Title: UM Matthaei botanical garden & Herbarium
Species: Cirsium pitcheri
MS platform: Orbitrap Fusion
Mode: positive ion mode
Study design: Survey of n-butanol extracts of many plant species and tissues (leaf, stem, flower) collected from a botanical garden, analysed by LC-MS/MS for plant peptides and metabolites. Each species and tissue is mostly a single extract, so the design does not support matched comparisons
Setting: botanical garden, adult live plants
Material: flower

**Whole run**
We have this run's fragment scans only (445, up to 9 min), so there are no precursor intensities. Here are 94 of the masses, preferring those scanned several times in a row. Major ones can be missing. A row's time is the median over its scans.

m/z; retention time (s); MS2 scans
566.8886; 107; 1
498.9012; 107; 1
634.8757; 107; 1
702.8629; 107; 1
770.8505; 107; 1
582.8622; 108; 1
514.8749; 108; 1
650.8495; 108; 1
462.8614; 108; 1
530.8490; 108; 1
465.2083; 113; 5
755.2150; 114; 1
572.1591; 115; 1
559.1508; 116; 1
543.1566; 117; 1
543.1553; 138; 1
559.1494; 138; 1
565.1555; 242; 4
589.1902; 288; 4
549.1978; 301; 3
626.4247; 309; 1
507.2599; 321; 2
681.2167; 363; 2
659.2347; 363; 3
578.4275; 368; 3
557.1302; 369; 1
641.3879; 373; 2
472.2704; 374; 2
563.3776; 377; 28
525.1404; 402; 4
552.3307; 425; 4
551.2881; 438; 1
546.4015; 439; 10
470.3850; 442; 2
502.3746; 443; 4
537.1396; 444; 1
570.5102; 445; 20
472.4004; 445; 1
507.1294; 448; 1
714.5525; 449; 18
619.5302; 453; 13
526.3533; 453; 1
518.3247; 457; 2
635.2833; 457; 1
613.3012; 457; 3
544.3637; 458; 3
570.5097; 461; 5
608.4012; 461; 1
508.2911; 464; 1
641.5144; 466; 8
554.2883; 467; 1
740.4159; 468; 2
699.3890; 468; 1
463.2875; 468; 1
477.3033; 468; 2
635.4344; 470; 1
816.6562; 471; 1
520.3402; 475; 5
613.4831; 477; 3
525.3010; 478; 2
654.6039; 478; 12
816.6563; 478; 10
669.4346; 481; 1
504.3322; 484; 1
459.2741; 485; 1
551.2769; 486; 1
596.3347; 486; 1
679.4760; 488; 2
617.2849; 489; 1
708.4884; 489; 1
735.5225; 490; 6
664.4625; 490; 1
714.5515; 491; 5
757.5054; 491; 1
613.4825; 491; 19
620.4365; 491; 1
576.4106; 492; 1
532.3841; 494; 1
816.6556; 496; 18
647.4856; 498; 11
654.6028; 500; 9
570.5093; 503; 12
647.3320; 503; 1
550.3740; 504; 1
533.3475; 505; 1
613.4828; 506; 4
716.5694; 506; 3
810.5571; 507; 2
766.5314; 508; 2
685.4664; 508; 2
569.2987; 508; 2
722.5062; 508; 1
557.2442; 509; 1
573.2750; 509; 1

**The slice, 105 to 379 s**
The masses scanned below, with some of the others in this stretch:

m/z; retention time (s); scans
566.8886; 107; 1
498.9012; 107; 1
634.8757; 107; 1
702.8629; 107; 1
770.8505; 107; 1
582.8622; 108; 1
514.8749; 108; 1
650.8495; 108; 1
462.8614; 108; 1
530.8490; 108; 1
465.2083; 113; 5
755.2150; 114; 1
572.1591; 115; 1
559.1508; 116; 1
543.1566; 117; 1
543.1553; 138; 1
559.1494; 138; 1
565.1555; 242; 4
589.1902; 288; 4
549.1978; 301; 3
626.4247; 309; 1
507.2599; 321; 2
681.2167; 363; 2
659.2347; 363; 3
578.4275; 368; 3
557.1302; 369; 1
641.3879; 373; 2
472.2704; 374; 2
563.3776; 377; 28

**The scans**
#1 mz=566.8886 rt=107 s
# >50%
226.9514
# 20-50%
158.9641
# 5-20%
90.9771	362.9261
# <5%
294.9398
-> Likely salt cluster ion.

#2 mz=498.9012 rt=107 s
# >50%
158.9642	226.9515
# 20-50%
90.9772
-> Likely salt cluster ion.

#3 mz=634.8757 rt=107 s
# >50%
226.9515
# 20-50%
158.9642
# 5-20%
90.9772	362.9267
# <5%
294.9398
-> Likely salt cluster ion.

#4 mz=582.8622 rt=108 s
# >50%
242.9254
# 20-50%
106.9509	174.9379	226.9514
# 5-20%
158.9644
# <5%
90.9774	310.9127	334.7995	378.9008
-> Likely inorganic or metal-containing ion.

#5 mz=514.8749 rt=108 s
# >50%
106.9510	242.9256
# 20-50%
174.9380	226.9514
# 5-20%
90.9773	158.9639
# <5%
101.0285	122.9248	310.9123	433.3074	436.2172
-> Likely inorganic or metal-containing ion.

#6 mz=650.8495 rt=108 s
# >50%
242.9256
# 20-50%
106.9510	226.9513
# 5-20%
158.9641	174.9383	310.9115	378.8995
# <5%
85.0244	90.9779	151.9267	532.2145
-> Likely inorganic or metal-containing ion.

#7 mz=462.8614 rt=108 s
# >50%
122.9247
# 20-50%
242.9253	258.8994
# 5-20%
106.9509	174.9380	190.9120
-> Likely inorganic or metal-containing ion.

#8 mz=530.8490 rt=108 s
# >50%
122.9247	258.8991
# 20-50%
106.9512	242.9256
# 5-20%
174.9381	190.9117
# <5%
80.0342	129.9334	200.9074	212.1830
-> Likely inorganic or metal-containing ion.

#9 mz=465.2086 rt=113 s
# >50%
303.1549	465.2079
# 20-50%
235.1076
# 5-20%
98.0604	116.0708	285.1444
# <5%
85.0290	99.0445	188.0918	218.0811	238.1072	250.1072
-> Tentatively COC1=C(NC(CCC(N)=O)COC2OC(CO)C(O)C(O)C2O)CC(O)(CO)CC1=O or a related isomer (C19H32N2O11, [M+H]+).
Annotated peaks:
  98.0604 C5H8NO+
  116.0708 C5H10NO2+
  235.1076 C12H15N2O3+
  250.1072 C13H16NO4+
  285.1444 C13H21N2O5+ loss of C6H12O6
  303.1549 C13H23N2O6+ loss of C6H10O5
  465.2079 C19H33N2O11+ (precursor)
Ranked candidates for C19H32N2O11 [M+H]+:
  COC1=C(NC(CCC(N)=O)COC2OC(CO)C(O)C(O)C2O)CC(O)(CO)CC1=O 0.38
  COC1=C(NC(CCC(N)=O)COC2C(CO)OC(O)C(O)C2O)CC(O)(CO)CC1=O 0.18
  COC1=C(NC(CO)CCC(N)=O)CC(CO)(OC2C(CO)OC(O)C(O)C2O)CC1=O 0.03
  none of these 0.41

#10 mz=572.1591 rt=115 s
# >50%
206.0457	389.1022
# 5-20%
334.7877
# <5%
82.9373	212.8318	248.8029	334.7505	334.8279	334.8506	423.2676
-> Tentative formulas, best first: C24H30NO15+, score 0.18. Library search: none.

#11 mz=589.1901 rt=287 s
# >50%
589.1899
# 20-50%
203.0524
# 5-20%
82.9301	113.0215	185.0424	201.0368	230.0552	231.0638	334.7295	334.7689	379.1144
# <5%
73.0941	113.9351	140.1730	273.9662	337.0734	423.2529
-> C27H34NaO13+; most likely C27H34O13 as [M+Na]+. No structure assigned.
Annotated peaks:
  113.0215 C3H6NaO3+
  185.0424 C6H10NaO5+
  201.0368 C6H10NaO6+
  203.0524 C6H12NaO6+
  230.0552 C11H11NaO4+•
  231.0638 C11H12NaO4+
  337.0734 C10H18NaO11+
  379.1144 C20H20NaO6+
  589.1899 C27H34NaO13+ (precursor)

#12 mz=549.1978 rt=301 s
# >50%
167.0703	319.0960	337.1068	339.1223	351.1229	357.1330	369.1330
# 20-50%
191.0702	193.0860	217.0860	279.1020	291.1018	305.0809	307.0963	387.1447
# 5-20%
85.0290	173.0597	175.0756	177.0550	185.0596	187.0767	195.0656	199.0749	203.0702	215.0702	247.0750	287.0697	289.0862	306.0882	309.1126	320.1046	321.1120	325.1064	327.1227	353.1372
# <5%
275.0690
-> Tentatively COc1cc(C2Oc3c(OC)cc(C=CC=O)cc3C2COC2OC(CO)C(O)C(O)C2O)cc(OC)c1O or a related isomer (C27H32O12, [M+H]+). Likely class: 2-arylbenzofuran flavonoids.
Annotated peaks:
  85.0290 C4H5O2+
  167.0703 C9H11O3+
  173.0597 C11H9O2+
  175.0756 C11H11O2+
  177.0550 C10H9O3+
  185.0596 C12H9O2+
  191.0702 C11H11O3+
  193.0860 C11H13O3+
  195.0656 C10H11O4+
  199.0749 C13H11O2+
  203.0702 C12H11O3+
  215.0702 C13H11O3+
  217.0860 C13H13O3+
  247.0750 C17H11O2+
  279.1020 C18H15O3+
  287.0697 C19H11O3+
  289.0862 C19H13O3+
  291.1018 C19H15O3+
  307.0963 C19H15O4+
  309.1126 C19H17O4+
  321.1120 C20H17O4+
  325.1064 C19H17O5+
  327.1227 C19H19O5+
  337.1068 C20H17O5+
  339.1223 C20H19O5+
  351.1229 C21H19O5+ loss of C6H14O7
  353.1372 C21H21O5+ loss of C6H12O7
  357.1330 C20H21O6+ loss of C7H12O6
  369.1330 C21H21O6+ loss of C6H12O6
  387.1447 C21H23O7+ loss of C6H10O5
Ranked candidates for C27H32O12 [M+H]+:
  COc1cc(C2Oc3c(OC)cc(C=CC=O)cc3C2COC2OC(CO)C(O)C(O)C2O)cc(OC)c1O 0.29
  none of these 0.71

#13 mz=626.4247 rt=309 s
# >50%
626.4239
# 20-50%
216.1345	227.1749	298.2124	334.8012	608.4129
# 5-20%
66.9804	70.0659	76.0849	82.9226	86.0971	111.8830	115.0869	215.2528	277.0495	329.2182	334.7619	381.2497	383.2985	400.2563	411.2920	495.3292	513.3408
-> C30H56N7O7+; most likely C30H55N7O7 as [M+H]+. No structure assigned. Likely class: Carboxylic acids and derivatives.
Annotated peaks:
  70.0659 C4H8N+
  86.0971 C5H12N+
  115.0869 C5H11N2O+
  216.1345 C9H18N3O3+
  227.1749 C12H23N2O2+
  277.0495 C17H9O4+
  298.2124 C15H28N3O3+
  329.2182 C15H29N4O4+
  381.2497 C19H33N4O4+
  383.2985 C15H39N6O5+
  400.2563 C18H34N5O5+
  411.2920 C16H39N6O6+
  495.3292 C24H43N6O5+ loss of C6H13NO2
  513.3408 C24H45N6O6+ loss of C6H11NO
  608.4129 C30H54N7O6+ loss of H2O
  626.4239 C30H56N7O7+ (precursor)

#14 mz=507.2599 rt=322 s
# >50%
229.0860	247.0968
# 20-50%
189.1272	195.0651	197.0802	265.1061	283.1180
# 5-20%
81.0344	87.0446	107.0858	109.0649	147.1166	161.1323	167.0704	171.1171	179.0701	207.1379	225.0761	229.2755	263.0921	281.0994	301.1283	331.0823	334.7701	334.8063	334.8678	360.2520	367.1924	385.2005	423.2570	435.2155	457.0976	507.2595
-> Tentative formulas, best first: C27H39O9+, score 0.52. Assuming C27H39O9+: fragment formulas: 435.2155 C27H31O5+, 385.2005 C23H29O5+, 301.1283 C14H21O7+, 283.1180 C14H19O6+, 265.1061 C14H17O5+, 263.0921 C14H15O5+, 247.0968 C14H15O4+, 229.0860 C14H13O3+, 225.0761 C11H13O5+, 207.1379 C13H19O2+, 197.0802 C10H13O4+, 195.0651 C10H11O4+, 189.1272 C13H17O+, 179.0701 C10H11O3+, 171.1171 C13H15+, 167.0704 C9H11O3+, 161.1323 C12H17+, 147.1166 C11H15+, 109.0649 C7H9O+, 107.0858 C8H11+, 87.0446 C4H7O2+, 81.0344 C5H5O+. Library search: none.

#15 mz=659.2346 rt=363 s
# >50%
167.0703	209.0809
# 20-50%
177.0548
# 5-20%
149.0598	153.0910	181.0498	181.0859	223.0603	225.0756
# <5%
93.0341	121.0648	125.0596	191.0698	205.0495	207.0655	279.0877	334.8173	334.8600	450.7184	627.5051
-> Tentative formulas, best first: C33H39O14+, score 0.70. Assuming C33H39O14+: assigned product ions: 225.0756 C11H13O5+, 223.0603 C11H11O5+, 209.0809 C11H13O4+, 191.0698 C11H11O3+, 181.0859 C10H13O3+, 181.0498 C9H9O4+, 177.0548 C10H9O3+, 167.0703 C9H11O3+, 153.0910 C9H13O2+, 149.0598 C9H9O2+, 93.0341 C6H5O+. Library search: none.

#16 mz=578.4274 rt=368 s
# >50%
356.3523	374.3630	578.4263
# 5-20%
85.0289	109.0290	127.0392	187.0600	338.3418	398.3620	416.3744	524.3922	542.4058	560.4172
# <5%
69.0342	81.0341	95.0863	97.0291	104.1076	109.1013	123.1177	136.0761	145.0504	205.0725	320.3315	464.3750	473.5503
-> Losses from the precursor: H2O to 560.4172. Tentative formulas, best first: C30H60NO9+, score 0.83. The first would be C30H59NO9 as [M+H]+. Assuming C30H60NO9+: assigned product ions: 560.4172 C30H58NO8+, 542.4058 C30H56NO7+, 416.3744 C24H50NO4+, 398.3620 C24H48NO3+, 374.3630 C22H48NO3+, 356.3523 C22H46NO2+, 338.3418 C22H44NO+, 187.0600 C8H11O5+, 127.0392 C6H7O3+, 109.0290 C6H5O2+, 85.0289 C4H5O2+, 81.0341 C5H5O+, 69.0342 C4H5O+. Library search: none.

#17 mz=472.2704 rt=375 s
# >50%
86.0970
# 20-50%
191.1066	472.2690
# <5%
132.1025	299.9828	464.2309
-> Ion formula probably C27H38NO6+. A better scan would help confirm this.
Annotated peaks:
  86.0970 C5H12N+
  191.1066 C12H15O2+
  472.2690 C27H38NO6+ (precursor)

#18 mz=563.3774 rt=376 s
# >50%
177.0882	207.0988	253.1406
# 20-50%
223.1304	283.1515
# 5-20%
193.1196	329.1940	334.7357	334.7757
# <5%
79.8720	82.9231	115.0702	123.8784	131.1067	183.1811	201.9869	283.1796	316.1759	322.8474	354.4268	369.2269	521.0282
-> Tentative formulas, best first: C27H56NaO10+, score 0.15. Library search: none.

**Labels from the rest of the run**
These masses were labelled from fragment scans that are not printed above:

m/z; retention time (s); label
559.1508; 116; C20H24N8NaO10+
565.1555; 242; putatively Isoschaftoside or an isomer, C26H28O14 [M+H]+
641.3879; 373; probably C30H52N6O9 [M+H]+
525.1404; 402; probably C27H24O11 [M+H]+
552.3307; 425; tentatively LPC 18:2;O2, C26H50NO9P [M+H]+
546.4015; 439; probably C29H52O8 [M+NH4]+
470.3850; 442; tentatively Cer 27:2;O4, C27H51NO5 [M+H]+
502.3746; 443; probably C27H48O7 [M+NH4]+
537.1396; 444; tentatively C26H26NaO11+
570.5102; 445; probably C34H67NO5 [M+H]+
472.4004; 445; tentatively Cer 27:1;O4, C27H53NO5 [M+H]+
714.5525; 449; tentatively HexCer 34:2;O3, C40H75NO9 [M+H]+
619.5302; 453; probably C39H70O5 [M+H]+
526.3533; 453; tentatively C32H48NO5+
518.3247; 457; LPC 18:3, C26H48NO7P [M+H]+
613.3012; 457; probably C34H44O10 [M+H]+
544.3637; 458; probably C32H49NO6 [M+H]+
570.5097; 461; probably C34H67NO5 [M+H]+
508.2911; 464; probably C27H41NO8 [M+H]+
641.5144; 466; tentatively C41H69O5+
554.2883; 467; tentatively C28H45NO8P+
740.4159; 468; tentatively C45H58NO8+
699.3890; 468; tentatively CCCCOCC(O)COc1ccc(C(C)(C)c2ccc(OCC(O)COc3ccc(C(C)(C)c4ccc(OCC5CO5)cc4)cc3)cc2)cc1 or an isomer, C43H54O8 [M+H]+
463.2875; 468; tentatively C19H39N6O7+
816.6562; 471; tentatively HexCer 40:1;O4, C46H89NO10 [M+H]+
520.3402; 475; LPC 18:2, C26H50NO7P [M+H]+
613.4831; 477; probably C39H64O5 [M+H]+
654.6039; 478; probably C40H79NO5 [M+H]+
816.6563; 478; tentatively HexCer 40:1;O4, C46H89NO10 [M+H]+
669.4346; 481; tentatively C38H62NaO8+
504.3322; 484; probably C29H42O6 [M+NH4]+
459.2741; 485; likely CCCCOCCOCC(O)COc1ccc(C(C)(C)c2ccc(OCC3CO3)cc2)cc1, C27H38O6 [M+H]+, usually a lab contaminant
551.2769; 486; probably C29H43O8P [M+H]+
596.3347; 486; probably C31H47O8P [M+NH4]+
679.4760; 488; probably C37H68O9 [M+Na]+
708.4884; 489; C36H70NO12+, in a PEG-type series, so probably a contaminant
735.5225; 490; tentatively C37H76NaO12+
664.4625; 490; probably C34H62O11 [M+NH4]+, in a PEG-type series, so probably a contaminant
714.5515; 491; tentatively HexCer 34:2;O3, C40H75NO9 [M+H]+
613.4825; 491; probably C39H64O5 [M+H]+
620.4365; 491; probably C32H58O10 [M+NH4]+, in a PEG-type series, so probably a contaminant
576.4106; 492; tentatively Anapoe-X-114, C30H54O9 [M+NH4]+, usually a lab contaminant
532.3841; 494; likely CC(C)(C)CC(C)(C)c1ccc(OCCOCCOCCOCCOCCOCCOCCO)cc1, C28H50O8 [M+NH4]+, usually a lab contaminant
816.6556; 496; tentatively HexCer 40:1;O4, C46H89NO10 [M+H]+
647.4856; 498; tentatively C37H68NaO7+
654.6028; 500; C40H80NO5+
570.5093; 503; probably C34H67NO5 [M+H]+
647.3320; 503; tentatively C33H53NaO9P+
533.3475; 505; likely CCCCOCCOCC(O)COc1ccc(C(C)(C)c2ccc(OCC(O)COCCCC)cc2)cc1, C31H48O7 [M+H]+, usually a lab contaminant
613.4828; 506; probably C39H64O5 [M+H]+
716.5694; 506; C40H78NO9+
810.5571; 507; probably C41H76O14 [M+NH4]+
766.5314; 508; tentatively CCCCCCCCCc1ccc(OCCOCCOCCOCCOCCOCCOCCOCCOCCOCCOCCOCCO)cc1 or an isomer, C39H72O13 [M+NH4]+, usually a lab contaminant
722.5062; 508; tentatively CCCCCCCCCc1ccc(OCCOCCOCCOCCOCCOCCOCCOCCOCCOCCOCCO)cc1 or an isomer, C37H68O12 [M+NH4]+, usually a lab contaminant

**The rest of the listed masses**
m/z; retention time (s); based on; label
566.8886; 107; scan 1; probably a salt cluster ion
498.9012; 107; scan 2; probably a salt cluster ion
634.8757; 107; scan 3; probably a salt cluster ion
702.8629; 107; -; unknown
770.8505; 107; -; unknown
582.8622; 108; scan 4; probably an inorganic or metal-containing ion
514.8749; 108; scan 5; probably an inorganic or metal-containing ion
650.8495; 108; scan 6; probably an inorganic or metal-containing ion
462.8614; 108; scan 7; probably an inorganic or metal-containing ion
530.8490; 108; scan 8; probably an inorganic or metal-containing ion
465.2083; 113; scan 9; tentatively COC1=C(NC(CCC(N)=O)COC2OC(CO)C(O)C(O)C2O)CC(O)(CO)CC1=O or an isomer, C19H32N2O11 [M+H]+
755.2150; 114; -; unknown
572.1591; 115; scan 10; unknown
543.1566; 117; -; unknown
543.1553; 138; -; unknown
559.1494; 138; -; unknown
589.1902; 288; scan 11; probably C27H34O13 [M+Na]+
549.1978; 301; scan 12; tentatively COc1cc(C2Oc3c(OC)cc(C=CC=O)cc3C2COC2OC(CO)C(O)C(O)C2O)cc(OC)c1O or an isomer, C27H32O12 [M+H]+
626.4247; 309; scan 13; probably C30H55N7O7 [M+H]+
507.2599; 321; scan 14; unknown
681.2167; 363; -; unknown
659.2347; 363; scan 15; unknown
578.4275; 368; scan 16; unknown
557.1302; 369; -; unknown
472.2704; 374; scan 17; tentatively C27H38NO6+
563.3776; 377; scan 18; unknown
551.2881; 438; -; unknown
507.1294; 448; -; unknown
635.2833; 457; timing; probably [M+Na]+ of the molecule that gives 613.3012 (C34H44O10)
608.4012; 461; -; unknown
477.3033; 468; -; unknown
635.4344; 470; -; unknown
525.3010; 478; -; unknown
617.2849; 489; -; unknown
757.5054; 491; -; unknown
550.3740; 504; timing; probably [M+NH4]+ of the molecule that gives 533.3475 (C31H48O7), usually a lab contaminant
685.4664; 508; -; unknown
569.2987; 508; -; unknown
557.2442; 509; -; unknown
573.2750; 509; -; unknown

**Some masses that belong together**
- At 457 s, 2 masses probably come from one molecule, C34H44O10: 613.3012 [M+H]+ and 635.2833 [M+Na]+.
- At 505 s, 2 masses probably come from one molecule, likely CCCCOCCOCC(O)COc1ccc(C(C)(C)c2ccc(OCC(O)COCCCC)cc2)cc1 (C31H48O7), usually a lab contaminant: 533.3475 [M+H]+ and 550.3740 [M+NH4]+.